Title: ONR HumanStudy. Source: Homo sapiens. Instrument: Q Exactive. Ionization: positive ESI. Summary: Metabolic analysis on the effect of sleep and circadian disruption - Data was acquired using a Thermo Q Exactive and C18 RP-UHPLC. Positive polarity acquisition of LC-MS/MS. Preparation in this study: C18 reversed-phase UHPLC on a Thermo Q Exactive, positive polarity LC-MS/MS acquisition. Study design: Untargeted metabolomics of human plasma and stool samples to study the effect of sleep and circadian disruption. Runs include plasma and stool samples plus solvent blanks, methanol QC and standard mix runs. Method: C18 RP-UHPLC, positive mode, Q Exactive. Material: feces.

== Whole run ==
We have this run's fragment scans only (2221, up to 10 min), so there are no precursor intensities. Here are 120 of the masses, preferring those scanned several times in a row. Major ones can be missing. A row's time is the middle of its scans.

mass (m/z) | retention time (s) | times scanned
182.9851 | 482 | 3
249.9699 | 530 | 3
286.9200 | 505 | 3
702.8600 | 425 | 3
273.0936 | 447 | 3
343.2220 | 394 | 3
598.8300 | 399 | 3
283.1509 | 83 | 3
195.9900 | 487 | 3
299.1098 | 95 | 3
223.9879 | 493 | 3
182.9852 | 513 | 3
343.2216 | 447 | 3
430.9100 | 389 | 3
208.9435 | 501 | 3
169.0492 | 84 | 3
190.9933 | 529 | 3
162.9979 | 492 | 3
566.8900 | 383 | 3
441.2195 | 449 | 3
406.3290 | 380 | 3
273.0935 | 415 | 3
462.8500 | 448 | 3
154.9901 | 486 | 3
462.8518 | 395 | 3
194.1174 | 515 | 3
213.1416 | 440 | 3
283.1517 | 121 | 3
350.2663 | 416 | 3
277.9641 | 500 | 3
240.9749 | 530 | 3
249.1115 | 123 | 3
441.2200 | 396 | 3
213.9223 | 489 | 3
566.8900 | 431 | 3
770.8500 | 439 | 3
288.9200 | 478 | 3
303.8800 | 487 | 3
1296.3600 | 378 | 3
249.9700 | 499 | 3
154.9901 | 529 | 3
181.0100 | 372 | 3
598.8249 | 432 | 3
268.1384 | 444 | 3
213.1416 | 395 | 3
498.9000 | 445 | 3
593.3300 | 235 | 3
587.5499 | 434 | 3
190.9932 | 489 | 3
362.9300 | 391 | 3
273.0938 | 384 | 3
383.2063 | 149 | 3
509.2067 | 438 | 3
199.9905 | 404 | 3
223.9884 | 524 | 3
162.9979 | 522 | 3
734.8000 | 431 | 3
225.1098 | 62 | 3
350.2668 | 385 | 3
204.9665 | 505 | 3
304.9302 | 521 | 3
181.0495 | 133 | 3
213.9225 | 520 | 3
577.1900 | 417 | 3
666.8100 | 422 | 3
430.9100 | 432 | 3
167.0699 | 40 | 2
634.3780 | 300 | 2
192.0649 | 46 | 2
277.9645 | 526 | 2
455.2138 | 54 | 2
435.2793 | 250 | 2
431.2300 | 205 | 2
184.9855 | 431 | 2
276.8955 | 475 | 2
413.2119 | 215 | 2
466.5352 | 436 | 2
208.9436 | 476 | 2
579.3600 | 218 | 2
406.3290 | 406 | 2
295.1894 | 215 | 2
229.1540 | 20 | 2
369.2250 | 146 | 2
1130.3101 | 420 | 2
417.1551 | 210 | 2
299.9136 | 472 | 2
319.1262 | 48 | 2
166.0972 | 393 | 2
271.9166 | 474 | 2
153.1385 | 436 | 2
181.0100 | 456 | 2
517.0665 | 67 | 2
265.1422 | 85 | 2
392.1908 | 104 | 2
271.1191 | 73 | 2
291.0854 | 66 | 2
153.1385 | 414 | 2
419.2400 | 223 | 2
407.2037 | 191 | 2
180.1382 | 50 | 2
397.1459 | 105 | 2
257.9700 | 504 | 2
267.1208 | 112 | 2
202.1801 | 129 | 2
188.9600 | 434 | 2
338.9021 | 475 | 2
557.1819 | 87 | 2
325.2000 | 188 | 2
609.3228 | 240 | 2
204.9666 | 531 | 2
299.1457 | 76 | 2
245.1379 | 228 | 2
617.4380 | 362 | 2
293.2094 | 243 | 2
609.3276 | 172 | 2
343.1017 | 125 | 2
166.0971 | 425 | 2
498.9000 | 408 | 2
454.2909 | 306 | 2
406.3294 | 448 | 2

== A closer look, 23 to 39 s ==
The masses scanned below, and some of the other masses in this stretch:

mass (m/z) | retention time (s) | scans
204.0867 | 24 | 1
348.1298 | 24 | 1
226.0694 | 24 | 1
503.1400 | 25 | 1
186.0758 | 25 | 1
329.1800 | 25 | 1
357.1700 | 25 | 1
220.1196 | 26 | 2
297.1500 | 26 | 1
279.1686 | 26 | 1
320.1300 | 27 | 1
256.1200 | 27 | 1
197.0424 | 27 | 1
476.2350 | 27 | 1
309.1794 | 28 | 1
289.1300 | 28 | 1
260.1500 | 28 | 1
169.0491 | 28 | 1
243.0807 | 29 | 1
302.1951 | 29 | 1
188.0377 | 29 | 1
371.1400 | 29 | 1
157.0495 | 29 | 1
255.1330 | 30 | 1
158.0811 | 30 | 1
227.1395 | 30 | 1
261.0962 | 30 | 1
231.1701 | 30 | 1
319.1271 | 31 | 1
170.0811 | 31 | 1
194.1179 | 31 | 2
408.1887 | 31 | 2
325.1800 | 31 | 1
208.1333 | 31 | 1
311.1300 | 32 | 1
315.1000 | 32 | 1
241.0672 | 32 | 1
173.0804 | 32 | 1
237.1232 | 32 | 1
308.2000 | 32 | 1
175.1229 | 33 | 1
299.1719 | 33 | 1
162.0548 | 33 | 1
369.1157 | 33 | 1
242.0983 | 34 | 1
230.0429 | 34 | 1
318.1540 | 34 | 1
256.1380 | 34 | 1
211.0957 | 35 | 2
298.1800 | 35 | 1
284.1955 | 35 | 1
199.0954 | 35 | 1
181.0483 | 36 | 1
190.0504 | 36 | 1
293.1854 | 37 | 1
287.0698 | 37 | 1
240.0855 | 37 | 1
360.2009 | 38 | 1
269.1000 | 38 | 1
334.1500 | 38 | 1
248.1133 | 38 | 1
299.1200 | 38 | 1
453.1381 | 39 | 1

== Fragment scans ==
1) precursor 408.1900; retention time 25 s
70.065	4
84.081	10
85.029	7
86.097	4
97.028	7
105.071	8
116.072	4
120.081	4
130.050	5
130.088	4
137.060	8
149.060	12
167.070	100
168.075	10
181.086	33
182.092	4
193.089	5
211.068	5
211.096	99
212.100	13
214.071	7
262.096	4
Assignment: Low-mass fragments fit 130.050 C5H8NO3+, 105.071 C8H9+, 85.029 C4H5O2+, 84.081 C5H10N+.

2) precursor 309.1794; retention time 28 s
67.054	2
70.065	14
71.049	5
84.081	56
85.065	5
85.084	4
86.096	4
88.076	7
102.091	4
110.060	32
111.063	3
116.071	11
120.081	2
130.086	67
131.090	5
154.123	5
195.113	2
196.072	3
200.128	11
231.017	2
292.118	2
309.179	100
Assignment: Tentative composition C16H25N2O4+.
Assigned peaks:
  309.179: C16H25N2O4+ precursor
  200.128: C10H18NO3+
  154.123: C9H16NO+
  130.086: C6H12NO2+
  116.071: C5H10NO2+
  110.060: C6H8NO+
  102.091: C5H12NO+
  88.076: C4H10NO+
  86.096: C5H12N+
  85.065: C5H9O+
  84.081: C5H10N+
  71.049: C4H7O+
  70.065: C4H8N+

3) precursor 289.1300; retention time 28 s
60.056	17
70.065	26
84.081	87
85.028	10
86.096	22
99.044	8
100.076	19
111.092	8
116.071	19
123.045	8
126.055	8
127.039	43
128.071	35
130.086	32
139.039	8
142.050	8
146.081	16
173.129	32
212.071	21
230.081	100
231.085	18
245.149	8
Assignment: Low-mass fragments fit 146.081 C6H12NO3+, 142.050 C6H8NO3+, 116.071 C5H10NO2+, 111.092 C6H11N2+, 86.096 C5H12N+, 85.028 C4H5O2+, 84.081 C5H10N+, 70.065 C4H8N+. Formula candidates: C14H17N4O3+ 0.14.

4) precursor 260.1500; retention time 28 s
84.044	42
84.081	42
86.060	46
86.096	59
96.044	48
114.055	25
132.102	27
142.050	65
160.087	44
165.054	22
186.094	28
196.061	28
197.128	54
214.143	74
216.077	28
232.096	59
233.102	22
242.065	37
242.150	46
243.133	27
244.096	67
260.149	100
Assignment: Tentative composition C12H22NO5+.
Assigned peaks:
  260.149: C12H22NO5+ precursor
  214.143: C11H20NO3+
  165.054: C9H9O3+
  142.050: C6H8NO3+
  132.102: C6H14NO2+
  114.055: C5H8NO2+
  96.044: C5H6NO+
  86.096: C5H12N+
  86.060: C4H8NO+
  84.081: C5H10N+
  84.044: C4H6NO+

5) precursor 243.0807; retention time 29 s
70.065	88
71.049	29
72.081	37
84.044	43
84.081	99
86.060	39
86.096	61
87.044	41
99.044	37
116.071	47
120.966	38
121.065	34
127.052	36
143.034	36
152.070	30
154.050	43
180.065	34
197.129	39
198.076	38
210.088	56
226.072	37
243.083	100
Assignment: Low-mass fragments fit 116.071 C5H10NO2+, 87.044 C4H7O2+, 86.096 C5H12N+, 86.060 C4H8NO+, 84.081 C5H10N+, 84.044 C4H6NO+, 72.081 C4H10N+, 70.065 C4H8N+.

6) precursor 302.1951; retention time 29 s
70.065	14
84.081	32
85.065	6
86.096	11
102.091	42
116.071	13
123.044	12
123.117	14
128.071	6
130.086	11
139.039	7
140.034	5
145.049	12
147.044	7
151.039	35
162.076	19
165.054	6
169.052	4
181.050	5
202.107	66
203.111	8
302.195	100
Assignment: Tentative composition C15H28NO5+.
Assigned peaks:
  302.195: C15H28NO5+ precursor
  202.107: C9H16NO4+
  165.054: C9H9O3+
  162.076: C6H12NO4+
  151.039: C8H7O3+
  147.044: C9H7O2+
  145.049: C6H9O4+
  140.034: C6H6NO3+
  139.039: C7H7O3+
  130.086: C6H12NO2+
  128.071: C6H10NO2+
  123.117: C9H15+
  123.044: C7H7O2+
  116.071: C5H10NO2+
  102.091: C5H12NO+
  86.096: C5H12N+
  85.065: C5H9O+
  84.081: C5H10N+
  70.065: C4H8N+
Structure candidates for C15H27NO5 [M+H]+, most likely first:
  CC1(C)CC(O)CC(C)(C)N1CCOC(=O)CCC(=O)O (0.22)
  CC1(C)CC(O)CC(C)(C)N1CCOC(=O)CCOC=O (0.08)
  not listed (0.70)

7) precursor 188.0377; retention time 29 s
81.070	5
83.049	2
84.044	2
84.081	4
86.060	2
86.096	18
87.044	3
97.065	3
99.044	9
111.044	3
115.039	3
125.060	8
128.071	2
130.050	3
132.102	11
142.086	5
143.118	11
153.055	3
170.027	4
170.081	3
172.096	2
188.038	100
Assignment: Precursor loses H2O to 170.027. Low-mass fragments fit 130.050 C5H8NO3+, 115.039 C5H7O3+, 87.044 C4H7O2+, 86.060 C4H8NO+, 84.081 C5H10N+, 84.044 C4H6NO+, 81.070 C6H9+.

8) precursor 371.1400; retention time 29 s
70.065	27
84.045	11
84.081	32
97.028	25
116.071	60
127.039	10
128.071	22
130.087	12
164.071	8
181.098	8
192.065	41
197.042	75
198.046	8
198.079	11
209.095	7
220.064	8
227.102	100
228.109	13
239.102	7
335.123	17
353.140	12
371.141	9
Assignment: Low-mass fragments fit 116.071 C5H10NO2+, 84.081 C5H10N+, 84.045 C4H6NO+, 70.065 C4H8N+.

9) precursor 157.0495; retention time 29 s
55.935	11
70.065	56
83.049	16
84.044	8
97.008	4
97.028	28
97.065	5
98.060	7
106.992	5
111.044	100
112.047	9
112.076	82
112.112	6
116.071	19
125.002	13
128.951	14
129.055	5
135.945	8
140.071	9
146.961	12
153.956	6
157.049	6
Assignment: Precursor loses CH2O2 to 111.044, C2H4O2 to 97.028, C2H2O3 to 83.049. Low-mass fragments fit 84.044 C4H6NO+.

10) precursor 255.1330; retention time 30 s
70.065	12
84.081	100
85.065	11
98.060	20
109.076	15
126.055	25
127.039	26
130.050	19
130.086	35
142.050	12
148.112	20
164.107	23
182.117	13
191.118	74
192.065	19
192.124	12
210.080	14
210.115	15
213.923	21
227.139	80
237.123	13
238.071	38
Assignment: Precursor loses H2O to 237.123, CO to 227.139, CH2O2 + H2O to 191.118, C6H10O4 to 109.076. Formula candidates: C12H19N2O4+ 0.87. Top candidate: [M+H]+ of C12H18N2O4. Assuming C12H19N2O4+: fragment formulas: 237.123 C12H17N2O3+, 227.139 C11H19N2O3+, 192.065 C10H10NO3+, 191.118 C11H15N2O+, 182.117 C10H16NO2+, 164.107 C10H14NO+, 148.112 C10H14N+, 142.050 C6H8NO3+, 130.086 C6H12NO2+, 130.050 C5H8NO3+, 127.039 C6H7O3+, 126.055 C6H8NO2+, 109.076 C6H9N2+, 98.060 C5H8NO+, 85.065 C5H9O+, 84.081 C5H10N+, 70.065 C4H8N+.

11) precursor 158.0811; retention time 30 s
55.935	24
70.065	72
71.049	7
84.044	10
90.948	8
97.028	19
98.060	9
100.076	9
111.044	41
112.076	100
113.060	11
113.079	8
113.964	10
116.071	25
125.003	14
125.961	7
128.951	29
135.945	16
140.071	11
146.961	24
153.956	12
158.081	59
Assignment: [M+H]+ of C7H11NO3; best candidate, uncertain: N-acetylproline, CC(=O)N1CCCC1C(=O)O.
Assigned peaks:
  158.081: C7H12NO3+ precursor
  140.071: C7H10NO2+
  116.071: C5H10NO2+
  113.060: C6H9O2+
  112.076: C6H10NO+
  111.044: C6H7O2+
  100.076: C5H10NO+
  98.060: C5H8NO+
  97.028: C5H5O2+
  84.044: C4H6NO+
  71.049: C4H7O+
  70.065: C4H8N+
Structure candidates for C7H11NO3 [M+H]+, most likely first:
  N-acetylproline, CC(=O)N1CCCC1C(=O)O (0.69)
  not listed (0.31)

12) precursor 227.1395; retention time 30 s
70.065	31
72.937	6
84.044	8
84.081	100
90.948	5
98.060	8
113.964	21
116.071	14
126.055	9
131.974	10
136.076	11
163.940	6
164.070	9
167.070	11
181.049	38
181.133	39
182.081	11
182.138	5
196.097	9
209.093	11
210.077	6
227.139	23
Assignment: C11H19N2O3+; most likely C11H18N2O3 as [M+H]+. No structure assigned. Likely class: Carboxylic acids and derivatives.
Assigned peaks:
  227.139: C11H19N2O3+ precursor
  196.097: C10H14NO3+
  182.081: C9H12NO3+
  181.133: C10H17N2O+
  167.070: C9H11O3+
  164.070: C9H10NO2+
  136.076: C8H10NO+
  126.055: C6H8NO2+
  116.071: C5H10NO2+
  98.060: C5H8NO+
  84.081: C5H10N+
  84.044: C4H6NO+
  70.065: C4H8N+

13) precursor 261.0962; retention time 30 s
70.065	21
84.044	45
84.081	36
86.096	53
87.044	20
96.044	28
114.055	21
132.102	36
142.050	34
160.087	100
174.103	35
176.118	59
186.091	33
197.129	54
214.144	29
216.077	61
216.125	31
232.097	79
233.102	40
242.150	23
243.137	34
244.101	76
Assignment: Precursor loses CO to 233.102. Low-mass fragments fit 142.050 C6H8NO3+, 114.055 C5H8NO2+, 87.044 C4H7O2+, 86.096 C5H12N+, 84.081 C5H10N+, 84.044 C4H6NO+, 70.065 C4H8N+.

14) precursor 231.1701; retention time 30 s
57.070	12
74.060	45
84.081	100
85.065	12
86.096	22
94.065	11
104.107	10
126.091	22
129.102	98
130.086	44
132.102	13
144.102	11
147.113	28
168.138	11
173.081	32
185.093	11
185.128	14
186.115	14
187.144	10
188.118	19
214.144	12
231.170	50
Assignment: C11H23N2O3+; most likely C11H22N2O3 as [M+H]+. No structure assigned. Likely class: Carboxylic acids and derivatives.
Assigned peaks:
  231.170: C11H23N2O3+ precursor
  214.144: C11H20NO3+
  187.144: C9H19N2O2+
  185.128: C9H17N2O2+
  168.138: C10H18NO+
  147.113: C6H15N2O2+
  144.102: C7H14NO2+
  132.102: C6H14NO2+
  130.086: C6H12NO2+
  129.102: C6H13N2O+
  126.091: C7H12NO+
  104.107: C5H14NO+
  94.065: C6H8N+
  86.096: C5H12N+
  85.065: C5H9O+
  84.081: C5H10N+
  74.060: C3H8NO+
  57.070: C4H9+
Structure candidates for C11H22N2O3 [M+H]+, most likely first:
  6-amino-2-(3-methylbutanoylamino)hexanoic acid, CC(C)CC(=O)NC(CCCCN)C(=O)O (0.11)
  not listed (0.89)

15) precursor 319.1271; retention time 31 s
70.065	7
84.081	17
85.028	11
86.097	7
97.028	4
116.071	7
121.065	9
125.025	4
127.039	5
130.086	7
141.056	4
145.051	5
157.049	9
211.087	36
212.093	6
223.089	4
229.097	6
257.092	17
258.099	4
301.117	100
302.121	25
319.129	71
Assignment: Precursor loses H2O to 301.117. Formula candidates: C16H19N2O5+ 0.52. Top candidate: [M+H]+ of C16H18N2O5. Assuming C16H19N2O5+: fragments: 301.117 C16H17N2O4+, 257.092 C14H13N2O3+, 229.097 C13H13N2O2+, 211.087 C13H11N2O+, 157.049 C7H9O4+, 130.086 C6H12NO2+, 127.039 C6H7O3+, 121.065 C8H9O+, 116.071 C5H10NO2+, 86.097 C5H12N+, 85.028 C4H5O2+, 84.081 C5H10N+, 70.065 C4H8N+.

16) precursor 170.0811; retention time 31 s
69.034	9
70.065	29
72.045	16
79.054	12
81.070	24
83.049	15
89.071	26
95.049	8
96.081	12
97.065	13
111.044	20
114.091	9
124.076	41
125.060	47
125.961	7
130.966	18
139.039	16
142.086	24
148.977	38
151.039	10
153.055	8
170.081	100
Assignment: The ion is C8H12NO3+.
Assigned peaks:
  170.081: C8H12NO3+ precursor
  153.055: C8H9O3+
  142.086: C7H12NO2+
  139.039: C7H7O3+
  125.060: C7H9O2+
  124.076: C7H10NO+
  114.091: C6H12NO+
  111.044: C6H7O2+
  97.065: C6H9O+
  96.081: C6H10N+
  95.049: C6H7O+
  83.049: C5H7O+
  81.070: C6H9+
  79.054: C6H7+
  72.045: C3H6NO+
  70.065: C4H8N+
  69.034: C4H5O+

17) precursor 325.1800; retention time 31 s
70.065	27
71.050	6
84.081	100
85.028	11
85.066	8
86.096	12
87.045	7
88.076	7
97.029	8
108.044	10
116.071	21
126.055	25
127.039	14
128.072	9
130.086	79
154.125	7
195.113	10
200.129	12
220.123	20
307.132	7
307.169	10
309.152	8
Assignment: Low-mass fragments fit 116.071 C5H10NO2+, 97.029 C5H5O2+, 88.076 C4H10NO+, 87.045 C4H7O2+, 86.096 C5H12N+, 85.066 C5H9O+, 85.028 C4H5O2+, 84.081 C5H10N+, 71.050 C4H7O+, 70.065 C4H8N+. Formula candidates: C13H29N2O5S+ 0.46.

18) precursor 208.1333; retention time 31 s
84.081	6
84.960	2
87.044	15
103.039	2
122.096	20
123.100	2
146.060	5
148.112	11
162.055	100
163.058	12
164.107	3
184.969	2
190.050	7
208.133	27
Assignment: The ion is C12H18NO2+. A better scan would help confirm this. Some main peaks are unassigned, so the spectrum may be mixed.

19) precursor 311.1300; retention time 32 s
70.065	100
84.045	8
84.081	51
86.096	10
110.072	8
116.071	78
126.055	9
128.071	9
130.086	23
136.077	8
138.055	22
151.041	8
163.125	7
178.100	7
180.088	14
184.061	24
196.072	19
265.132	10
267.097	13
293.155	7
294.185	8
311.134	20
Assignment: Low-mass fragments fit 86.096 C5H12N+, 84.081 C5H10N+, 84.045 C4H6NO+, 70.065 C4H8N+.

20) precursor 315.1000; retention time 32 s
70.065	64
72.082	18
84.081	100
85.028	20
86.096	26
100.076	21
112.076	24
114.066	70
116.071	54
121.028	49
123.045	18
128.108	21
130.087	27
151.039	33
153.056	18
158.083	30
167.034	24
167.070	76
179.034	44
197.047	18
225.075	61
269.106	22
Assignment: Low-mass fragments fit 123.045 C7H7O2+, 116.071 C5H10NO2+, 86.096 C5H12N+, 85.028 C4H5O2+, 84.081 C5H10N+, 72.082 C4H10N+, 70.065 C4H8N+.

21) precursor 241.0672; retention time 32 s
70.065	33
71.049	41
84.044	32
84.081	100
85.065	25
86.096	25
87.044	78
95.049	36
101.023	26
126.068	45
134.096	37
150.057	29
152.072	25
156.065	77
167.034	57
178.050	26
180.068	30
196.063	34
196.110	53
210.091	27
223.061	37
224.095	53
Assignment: Low-mass fragments fit 101.023 C4H5O3+, 87.044 C4H7O2+.

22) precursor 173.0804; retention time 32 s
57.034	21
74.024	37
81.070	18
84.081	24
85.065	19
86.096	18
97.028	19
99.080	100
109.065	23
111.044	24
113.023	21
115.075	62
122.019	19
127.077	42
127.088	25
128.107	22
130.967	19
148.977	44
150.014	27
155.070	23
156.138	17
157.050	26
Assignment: Precursor loses H2O to 155.070, CH2O2 + H2O to 109.065, C2H2O3 to 99.080. Low-mass fragments fit 113.023 C5H5O3+, 81.070 C6H9+, 57.034 C3H5O+.

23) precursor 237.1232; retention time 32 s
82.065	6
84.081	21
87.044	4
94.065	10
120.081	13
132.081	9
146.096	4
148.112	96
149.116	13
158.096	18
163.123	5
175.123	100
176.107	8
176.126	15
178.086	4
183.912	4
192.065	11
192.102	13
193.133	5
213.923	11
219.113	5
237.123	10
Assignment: The ion is C12H17N2O3+.
Assigned peaks:
  237.123: C12H17N2O3+ precursor
  219.113: C12H15N2O2+
  193.133: C11H17N2O+
  192.102: C11H14NO2+
  192.065: C10H10NO3+
  176.107: C11H14NO+
  175.123: C11H15N2+
  163.123: C10H15N2+
  158.096: C11H12N+
  148.112: C10H14N+
  146.096: C10H12N+
  132.081: C9H10N+
  120.081: C8H10N+
  94.065: C6H8N+
  84.081: C5H10N+
  82.065: C5H8N+
Structure candidates for C12H18N2O4 [M+H-H2O]+, most likely first:
  pyrraline, NC(CCCCn1c(C=O)ccc1CO)C(=O)O (0.25)
  not listed (0.75)

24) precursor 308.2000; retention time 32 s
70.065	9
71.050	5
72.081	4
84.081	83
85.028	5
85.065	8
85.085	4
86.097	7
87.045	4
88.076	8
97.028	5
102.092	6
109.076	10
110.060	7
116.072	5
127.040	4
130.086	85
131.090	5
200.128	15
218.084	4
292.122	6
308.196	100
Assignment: Low-mass fragments fit 102.092 C5H12NO+, 88.076 C4H10NO+, 86.097 C5H12N+, 85.028 C4H5O2+, 84.081 C5H10N+, 71.050 C4H7O+, 70.065 C4H8N+.

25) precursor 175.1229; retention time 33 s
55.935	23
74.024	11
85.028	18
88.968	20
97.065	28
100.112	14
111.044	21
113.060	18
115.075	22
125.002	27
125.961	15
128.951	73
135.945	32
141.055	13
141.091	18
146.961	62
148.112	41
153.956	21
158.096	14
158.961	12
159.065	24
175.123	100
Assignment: The ion is C11H15N2+. Possibly formed in the source. Some main peaks are unassigned, so the spectrum may be mixed.

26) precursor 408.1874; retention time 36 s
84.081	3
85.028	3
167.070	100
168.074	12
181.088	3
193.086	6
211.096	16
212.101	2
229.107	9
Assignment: [M+NH4]+ of C17H26O10; a weak lead is COc1cc(CC(O)CO)cc(OC)c1OC1OC(CO)C(O)C(O)C1O or something close to it.
Assigned peaks:
  229.107: C11H17O5+
  211.096: C11H15O4+
  193.086: C11H13O3+
  167.070: C9H11O3+

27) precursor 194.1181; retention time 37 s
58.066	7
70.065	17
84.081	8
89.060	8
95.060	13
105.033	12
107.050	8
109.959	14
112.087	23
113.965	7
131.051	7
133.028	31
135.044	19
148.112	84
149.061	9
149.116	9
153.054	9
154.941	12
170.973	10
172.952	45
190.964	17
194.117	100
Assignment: C11H16NO2+; most likely C11H15NO2 as [M+H]+. No structure assigned.

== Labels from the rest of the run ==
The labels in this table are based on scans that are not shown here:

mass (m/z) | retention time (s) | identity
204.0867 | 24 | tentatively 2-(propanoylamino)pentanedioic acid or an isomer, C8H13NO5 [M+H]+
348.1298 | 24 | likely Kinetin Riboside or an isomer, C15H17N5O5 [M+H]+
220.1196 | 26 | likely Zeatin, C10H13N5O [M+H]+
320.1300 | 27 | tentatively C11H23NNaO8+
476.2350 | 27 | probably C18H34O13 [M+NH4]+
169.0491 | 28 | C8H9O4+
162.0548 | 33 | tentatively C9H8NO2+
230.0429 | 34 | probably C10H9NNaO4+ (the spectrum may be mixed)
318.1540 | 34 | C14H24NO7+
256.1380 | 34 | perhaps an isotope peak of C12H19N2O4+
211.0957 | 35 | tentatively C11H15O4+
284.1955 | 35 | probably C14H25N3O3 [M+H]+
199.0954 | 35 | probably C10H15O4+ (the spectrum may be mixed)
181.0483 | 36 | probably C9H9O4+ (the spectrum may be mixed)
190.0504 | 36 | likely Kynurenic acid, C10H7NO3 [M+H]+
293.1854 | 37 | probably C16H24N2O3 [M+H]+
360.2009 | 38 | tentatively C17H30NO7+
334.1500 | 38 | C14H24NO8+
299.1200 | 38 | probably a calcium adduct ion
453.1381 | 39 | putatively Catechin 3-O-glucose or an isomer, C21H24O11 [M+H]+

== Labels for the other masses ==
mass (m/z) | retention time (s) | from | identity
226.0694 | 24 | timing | probably [M+Na]+ of the molecule that gives 204.0867 (tentatively 2-(propanoylamino)pentanedioic acid or an isomer)
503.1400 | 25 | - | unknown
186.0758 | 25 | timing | probably [M+H-H2O]+ of the molecule that gives 204.0867 (tentatively 2-(propanoylamino)pentanedioic acid or an isomer)
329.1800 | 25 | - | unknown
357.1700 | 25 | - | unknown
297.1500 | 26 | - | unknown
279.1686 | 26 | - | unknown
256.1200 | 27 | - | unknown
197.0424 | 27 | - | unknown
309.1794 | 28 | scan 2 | tentatively C16H25N2O4+
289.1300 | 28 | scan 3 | unknown
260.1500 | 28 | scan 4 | tentatively C12H22NO5+
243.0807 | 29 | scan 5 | unknown
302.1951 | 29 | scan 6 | tentatively C15H28NO5+
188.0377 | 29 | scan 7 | unknown
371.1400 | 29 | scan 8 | unknown
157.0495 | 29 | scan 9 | unknown
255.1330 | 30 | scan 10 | unknown
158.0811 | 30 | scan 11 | tentatively N-acetylproline, C7H11NO3 [M+H]+
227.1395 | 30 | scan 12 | probably C11H18N2O3 [M+H]+
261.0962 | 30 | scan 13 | unknown
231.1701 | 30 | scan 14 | probably C11H22N2O3 [M+H]+
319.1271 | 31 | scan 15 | unknown
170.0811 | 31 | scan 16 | C8H12NO3+
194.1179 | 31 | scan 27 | probably C11H15NO2 [M+H]+
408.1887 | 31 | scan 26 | tentatively COc1cc(CC(O)CO)cc(OC)c1OC1OC(CO)C(O)C(O)C1O or an isomer, C17H26O10 [M+NH4]+
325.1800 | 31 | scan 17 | unknown
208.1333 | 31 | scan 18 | probably C12H18NO2+ (the spectrum may be mixed)
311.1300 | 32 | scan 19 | unknown
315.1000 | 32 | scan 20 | unknown
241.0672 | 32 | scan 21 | unknown
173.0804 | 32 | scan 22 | unknown
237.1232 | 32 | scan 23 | C12H17N2O3+
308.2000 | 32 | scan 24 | unknown
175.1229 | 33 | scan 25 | probably C11H15N2+ (the spectrum may be mixed)
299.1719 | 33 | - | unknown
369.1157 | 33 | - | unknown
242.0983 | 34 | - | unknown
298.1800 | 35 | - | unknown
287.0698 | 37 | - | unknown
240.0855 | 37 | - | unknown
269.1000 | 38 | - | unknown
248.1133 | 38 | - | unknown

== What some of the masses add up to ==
- At 24 s, 3 masses probably come from one molecule, tentatively 2-(propanoylamino)pentanedioic acid or an isomer (C8H13NO5): 204.0867 [M+H]+, 226.0694 [M+Na]+ and 186.0758 [M+H-H2O]+.